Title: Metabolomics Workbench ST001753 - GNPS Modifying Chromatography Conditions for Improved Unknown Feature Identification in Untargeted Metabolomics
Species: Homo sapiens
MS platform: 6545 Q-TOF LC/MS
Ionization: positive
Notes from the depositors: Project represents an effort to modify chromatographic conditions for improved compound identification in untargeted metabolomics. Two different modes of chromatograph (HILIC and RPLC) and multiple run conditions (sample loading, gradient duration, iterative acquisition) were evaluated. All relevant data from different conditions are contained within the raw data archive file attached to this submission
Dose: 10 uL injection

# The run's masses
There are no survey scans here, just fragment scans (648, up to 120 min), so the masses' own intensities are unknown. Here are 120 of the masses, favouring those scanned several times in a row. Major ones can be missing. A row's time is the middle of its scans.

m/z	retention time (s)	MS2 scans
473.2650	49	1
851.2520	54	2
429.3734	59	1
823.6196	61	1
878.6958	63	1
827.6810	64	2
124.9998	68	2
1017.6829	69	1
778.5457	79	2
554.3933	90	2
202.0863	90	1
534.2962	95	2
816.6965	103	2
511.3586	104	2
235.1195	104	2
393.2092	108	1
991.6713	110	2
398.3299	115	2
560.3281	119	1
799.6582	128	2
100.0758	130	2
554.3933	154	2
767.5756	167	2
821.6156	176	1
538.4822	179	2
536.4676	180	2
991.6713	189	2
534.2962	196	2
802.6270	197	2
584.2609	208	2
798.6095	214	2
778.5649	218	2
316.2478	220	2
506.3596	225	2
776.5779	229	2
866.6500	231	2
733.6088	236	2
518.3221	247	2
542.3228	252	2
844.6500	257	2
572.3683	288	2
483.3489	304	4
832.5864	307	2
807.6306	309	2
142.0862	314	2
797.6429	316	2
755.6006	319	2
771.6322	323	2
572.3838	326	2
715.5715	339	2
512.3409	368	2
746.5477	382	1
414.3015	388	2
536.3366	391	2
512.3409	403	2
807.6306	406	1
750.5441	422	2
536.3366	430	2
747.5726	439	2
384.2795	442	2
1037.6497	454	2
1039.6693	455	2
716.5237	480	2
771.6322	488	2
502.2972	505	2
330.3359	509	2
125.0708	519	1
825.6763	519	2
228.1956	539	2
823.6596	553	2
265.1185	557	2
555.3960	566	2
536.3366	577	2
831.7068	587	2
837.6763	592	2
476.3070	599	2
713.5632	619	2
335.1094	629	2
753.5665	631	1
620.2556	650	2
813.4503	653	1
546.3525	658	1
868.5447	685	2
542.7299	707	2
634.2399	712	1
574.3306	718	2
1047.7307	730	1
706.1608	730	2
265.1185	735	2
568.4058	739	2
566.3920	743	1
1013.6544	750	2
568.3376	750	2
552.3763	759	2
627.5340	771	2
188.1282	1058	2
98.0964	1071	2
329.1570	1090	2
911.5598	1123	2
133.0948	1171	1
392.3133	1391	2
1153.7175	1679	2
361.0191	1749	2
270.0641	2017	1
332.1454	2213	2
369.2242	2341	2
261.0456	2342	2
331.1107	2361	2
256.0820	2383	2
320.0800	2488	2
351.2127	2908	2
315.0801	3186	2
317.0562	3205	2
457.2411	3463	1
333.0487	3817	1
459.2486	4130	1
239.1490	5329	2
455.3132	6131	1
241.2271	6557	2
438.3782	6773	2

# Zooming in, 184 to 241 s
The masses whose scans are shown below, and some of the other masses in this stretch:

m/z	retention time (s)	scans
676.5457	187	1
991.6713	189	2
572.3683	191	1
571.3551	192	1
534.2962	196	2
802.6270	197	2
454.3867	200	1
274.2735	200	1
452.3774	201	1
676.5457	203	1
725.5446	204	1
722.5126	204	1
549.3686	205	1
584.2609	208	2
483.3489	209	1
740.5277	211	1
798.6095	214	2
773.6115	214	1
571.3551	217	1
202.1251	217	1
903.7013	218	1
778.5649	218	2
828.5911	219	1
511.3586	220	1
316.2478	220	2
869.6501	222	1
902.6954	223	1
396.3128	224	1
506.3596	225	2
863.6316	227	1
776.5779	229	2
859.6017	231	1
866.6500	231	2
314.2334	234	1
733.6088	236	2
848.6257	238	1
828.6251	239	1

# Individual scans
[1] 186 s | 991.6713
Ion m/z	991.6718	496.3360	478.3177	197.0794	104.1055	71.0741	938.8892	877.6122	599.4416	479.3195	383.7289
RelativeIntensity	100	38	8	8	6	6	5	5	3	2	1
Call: A weak lead: LPC 16:0, C24H50NO7P, [2M+H]+. Another ion of the same compound would help confirm this. (p = 0.58).
Assigned peaks:
197.0794 C10H13O4+
599.4416 C29H64N2O8P+
991.6718 C48H101N2O14P2+ precursor

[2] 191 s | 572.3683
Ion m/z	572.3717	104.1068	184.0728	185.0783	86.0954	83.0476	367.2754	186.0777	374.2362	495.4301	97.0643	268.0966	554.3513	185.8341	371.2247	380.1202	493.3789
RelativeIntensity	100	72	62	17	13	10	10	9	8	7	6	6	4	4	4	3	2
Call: [M+H]+ of LPC 22:4, C30H54NO7P (rule-based lipid annotation).
Assigned peaks:
86.0954 C5H12N+
97.0643 C6H9O+
104.1068 C5H14NO+
268.0966 C16H14NO3+
572.3717 C30H55NO7P+ precursor

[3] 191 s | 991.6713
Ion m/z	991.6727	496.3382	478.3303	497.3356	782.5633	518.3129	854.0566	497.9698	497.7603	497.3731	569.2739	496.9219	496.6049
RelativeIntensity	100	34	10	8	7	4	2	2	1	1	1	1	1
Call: A weak lead: LPC 16:0, C24H50NO7P, [2M+H]+. Another ion of the same compound would help confirm this. (p = 0.60)

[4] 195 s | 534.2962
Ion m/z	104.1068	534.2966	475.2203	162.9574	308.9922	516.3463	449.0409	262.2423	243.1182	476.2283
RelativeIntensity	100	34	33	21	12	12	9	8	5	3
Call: Probably LPC 16:0, C24H50NO7P, as [M+K]+. (p = 0.76).
Assigned peaks:
104.1068 C5H14NO+
475.2203 C21H41KO7P+ loss of C3H9N
534.2966 C24H50KNO7P+ precursor

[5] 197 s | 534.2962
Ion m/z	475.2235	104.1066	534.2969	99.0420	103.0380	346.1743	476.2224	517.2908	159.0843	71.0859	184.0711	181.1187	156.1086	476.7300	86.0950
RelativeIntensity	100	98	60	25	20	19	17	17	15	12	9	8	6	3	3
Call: Ion C24H50KNO7P+, likely [M+K]+ of C24H50NO7P; structure open. (p = 0.76).
Assigned peaks:
71.0859 C5H11+
103.0380 C4H7O3+
104.1066 C5H14NO+
475.2235 C21H41KO7P+ loss of C3H9N
534.2969 C24H50KNO7P+ precursor

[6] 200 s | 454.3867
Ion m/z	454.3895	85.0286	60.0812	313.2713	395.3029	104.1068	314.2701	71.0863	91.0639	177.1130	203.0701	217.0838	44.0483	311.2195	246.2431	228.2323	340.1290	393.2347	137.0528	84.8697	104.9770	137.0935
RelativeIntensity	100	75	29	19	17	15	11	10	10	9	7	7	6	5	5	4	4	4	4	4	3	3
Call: Ranked ion formulas (unconfirmed): C27H52NO4+ 0.35. Small ions: 104.1068 C5H14NO+, 85.0286 C4H5O2+, 71.0863 C5H11+, 60.0812 C3H10N+, 44.0483 C2H6N+.

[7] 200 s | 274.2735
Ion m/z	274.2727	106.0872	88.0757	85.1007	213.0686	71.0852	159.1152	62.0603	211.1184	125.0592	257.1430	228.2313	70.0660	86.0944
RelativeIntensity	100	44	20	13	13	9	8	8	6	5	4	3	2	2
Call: Ion C16H36NO2+, likely [M+H]+ of C16H35NO2; structure open. (p = 0.92).
Ranked candidates:
Lauryldiethanolamine, CCCCCCCCCCCCN(CCO)CCO as [M+H]+, p=0.22
Palmitic acid, CCCCCCCCCCCCCCCC(=O)O as [M+NH4]+, p=0.07
none of these, p=0.71
Assigned peaks:
62.0603 C2H8NO+
70.0660 C4H8N+
71.0852 C5H11+
85.1007 C6H13+
88.0757 C4H10NO+
106.0872 C4H12NO2+
228.2313 C14H30NO+ loss of C2H6O
274.2727 C16H36NO2+ precursor

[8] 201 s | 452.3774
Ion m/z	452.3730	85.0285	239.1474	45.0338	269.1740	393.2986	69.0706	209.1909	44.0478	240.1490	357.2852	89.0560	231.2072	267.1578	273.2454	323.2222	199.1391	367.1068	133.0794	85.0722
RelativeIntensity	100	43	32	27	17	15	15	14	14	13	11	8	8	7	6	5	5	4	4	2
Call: Small ions: 85.0285 C4H5O2+, 69.0706 C5H9+, 45.0338 C2H5O+.

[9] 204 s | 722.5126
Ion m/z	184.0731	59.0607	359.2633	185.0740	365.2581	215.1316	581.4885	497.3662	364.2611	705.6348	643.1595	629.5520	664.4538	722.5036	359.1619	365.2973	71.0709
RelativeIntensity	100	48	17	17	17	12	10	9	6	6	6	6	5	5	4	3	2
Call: Ion formula probably C41H73NO7P+. (p = 0.80).
Assigned peaks:
215.1316 C14H17NO+•
629.5520 C41H73O4+ loss of NO3P
722.5036 C41H73NO7P+ precursor

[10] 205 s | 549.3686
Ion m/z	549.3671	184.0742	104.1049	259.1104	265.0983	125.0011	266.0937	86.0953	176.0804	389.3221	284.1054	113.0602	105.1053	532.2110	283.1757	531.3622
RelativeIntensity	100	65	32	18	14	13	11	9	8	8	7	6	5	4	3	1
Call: Probably LPC 19:3, C27H50NO7P, as [M+NH4]+. (p = 0.76).
Assigned peaks:
86.0953 C5H12N+
113.0602 C6H9O2+
266.0937 C13H17NO3P+
549.3671 C27H54N2O7P+ precursor

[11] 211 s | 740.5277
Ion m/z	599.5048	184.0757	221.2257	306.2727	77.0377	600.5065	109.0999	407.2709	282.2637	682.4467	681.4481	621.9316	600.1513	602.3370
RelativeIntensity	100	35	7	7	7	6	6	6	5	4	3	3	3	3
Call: Ion formula probably C41H75NO8P+. (p = 0.83).
Assigned peaks:
77.0377 C6H5+
109.0999 C8H13+
221.2257 C16H29+
599.5048 C39H67O4+

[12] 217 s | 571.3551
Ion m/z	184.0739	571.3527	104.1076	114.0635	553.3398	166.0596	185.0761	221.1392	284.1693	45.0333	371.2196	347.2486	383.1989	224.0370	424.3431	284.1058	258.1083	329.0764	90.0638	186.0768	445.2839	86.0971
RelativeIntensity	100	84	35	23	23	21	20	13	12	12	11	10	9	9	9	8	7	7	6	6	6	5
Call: Small ions: 104.1076 C5H14NO+, 45.0333 C2H5O+.

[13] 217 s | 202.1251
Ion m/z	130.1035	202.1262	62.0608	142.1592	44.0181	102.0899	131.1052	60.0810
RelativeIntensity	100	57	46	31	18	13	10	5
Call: Small ions: 142.1592 C9H20N+, 62.0608 C2H8NO+, 60.0810 C3H10N+.

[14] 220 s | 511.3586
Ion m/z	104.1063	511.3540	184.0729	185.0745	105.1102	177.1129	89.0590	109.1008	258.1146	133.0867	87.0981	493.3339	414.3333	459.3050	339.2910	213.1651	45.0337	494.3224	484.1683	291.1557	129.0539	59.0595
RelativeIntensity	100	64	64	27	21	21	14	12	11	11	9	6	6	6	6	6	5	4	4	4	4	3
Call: Small ions: 109.1008 C8H13+, 104.1063 C5H14NO+, 89.0590 C4H9O2+.

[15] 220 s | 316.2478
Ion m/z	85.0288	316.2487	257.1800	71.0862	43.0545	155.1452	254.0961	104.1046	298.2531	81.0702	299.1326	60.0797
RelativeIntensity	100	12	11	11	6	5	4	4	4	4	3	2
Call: CAR 10:0, C17H33NO4, [M+H]+ (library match).
Assigned peaks:
60.0797 C3H10N+
71.0862 C5H11+
81.0702 C6H9+
85.0288 C4H5O2+
316.2487 C17H34NO4+ precursor

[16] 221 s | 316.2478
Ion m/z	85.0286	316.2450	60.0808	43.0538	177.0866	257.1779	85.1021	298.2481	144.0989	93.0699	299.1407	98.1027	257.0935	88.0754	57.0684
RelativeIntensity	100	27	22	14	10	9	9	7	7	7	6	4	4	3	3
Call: C17H33NO4, [M+H]+: CAR 10:0 or an isomer (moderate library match). The spectrum gives chain length, not branching or attachment site.
Assigned peaks:
60.0808 C3H10N+
85.0286 C4H5O2+
85.1021 C6H13+
316.2450 C17H34NO4+ precursor

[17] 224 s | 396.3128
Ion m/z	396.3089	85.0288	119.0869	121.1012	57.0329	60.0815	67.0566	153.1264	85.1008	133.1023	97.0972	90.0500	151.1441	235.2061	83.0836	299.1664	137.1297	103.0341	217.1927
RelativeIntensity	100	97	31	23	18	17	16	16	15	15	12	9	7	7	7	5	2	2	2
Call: Ion formula probably C23H42NO4+. (p = 0.51).
Assigned peaks:
57.0329 C3H5O+
60.0815 C3H10N+
85.0288 C4H5O2+
85.1008 C6H13+
121.1012 C9H13+
153.1264 C10H17O+
235.2061 C16H27O+
396.3089 C23H42NO4+ precursor

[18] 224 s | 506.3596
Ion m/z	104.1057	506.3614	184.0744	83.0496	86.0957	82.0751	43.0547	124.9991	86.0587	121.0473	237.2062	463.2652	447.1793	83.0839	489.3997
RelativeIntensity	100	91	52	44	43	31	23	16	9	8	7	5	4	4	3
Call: Probably LPC O-18:2, C26H52NO6P, as [M+H]+. (p = 0.71).
Assigned peaks:
43.0547 C3H7+
83.0496 C5H7O+
86.0587 C4H8NO+
86.0957 C5H12N+
104.1057 C5H14NO+
124.9991 C2H6O4P+
506.3614 C26H53NO6P+ precursor

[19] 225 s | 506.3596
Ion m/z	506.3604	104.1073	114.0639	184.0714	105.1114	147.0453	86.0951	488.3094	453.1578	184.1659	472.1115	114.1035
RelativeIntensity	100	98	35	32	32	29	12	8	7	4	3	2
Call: Ion formula probably C26H53NO6P+. Another ion of the same compound would help confirm this. (p = 0.62).
Assigned peaks:
104.1073 C5H14NO+
506.3604 C26H53NO6P+ precursor

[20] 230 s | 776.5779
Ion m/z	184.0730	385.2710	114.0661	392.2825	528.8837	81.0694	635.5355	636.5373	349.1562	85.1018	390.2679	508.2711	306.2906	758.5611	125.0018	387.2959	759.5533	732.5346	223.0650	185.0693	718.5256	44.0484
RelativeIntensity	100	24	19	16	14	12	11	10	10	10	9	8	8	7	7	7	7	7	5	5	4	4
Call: Ion formula probably C42H83NO9P+. (p = 0.61). Likely class: Glycerophospholipids.
Assigned peaks:
44.0484 C2H6N+
81.0694 C6H9+
85.1018 C6H13+
635.5355 C36H76O6P+
759.5533 C42H80O9P+ loss of NH3

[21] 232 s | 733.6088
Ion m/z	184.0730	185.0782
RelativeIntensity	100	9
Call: Ion formula probably C41H84N2O6P+. What was isolated is the M+2 isotope of that ion. (p = 0.89)

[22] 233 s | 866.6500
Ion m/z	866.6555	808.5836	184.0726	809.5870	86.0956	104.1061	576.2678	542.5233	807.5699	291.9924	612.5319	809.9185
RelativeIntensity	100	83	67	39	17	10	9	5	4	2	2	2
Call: Small ions: 104.1061 C5H14NO+, 86.0956 C5H12N+.

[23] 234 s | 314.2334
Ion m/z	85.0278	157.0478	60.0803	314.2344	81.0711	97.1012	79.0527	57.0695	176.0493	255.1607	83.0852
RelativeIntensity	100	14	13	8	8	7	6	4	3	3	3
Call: Lipid: CAR 10:1 (C17H31NO4, [M+H]+).
Assigned peaks:
57.0695 C4H9+
60.0803 C3H10N+
85.0278 C4H5O2+
97.1012 C7H13+
314.2344 C17H32NO4+ precursor

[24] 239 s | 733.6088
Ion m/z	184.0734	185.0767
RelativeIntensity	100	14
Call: Ion formula probably C41H84N2O6P+. What was isolated is the M+2 isotope of that ion. (p = 0.87)

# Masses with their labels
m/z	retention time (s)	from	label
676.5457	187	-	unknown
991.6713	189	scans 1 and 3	tentatively LPC 16:0, C24H50NO7P [2M+H]+
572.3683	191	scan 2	LPC 22:4, C30H54NO7P [M+H]+
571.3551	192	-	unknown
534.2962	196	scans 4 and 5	likely LPC 16:0, C24H50NO7P [M+K]+
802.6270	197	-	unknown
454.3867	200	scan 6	unknown
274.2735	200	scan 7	probably C16H35NO2 [M+H]+
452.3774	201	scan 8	unknown
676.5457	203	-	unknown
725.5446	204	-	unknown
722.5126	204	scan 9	tentatively C41H73NO7P+
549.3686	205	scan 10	likely LPC 19:3, C27H50NO7P [M+NH4]+
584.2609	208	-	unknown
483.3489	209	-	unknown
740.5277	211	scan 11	tentatively C41H75NO8P+
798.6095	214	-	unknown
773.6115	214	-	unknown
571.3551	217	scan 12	unknown
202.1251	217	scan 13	unknown
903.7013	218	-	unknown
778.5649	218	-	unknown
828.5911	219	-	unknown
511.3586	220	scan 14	unknown
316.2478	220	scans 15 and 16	putatively CAR 10:0, C17H33NO4 [M+H]+
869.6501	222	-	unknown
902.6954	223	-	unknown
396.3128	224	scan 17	tentatively C23H42NO4+
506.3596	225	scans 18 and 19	likely LPC O-18:2, C26H52NO6P [M+H]+
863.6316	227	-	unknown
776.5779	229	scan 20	tentatively C42H83NO9P+
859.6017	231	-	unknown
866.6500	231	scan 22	unknown
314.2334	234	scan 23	CAR 10:1, C17H31NO4 [M+H]+
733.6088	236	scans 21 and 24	perhaps an isotope peak of C41H84N2O6P+
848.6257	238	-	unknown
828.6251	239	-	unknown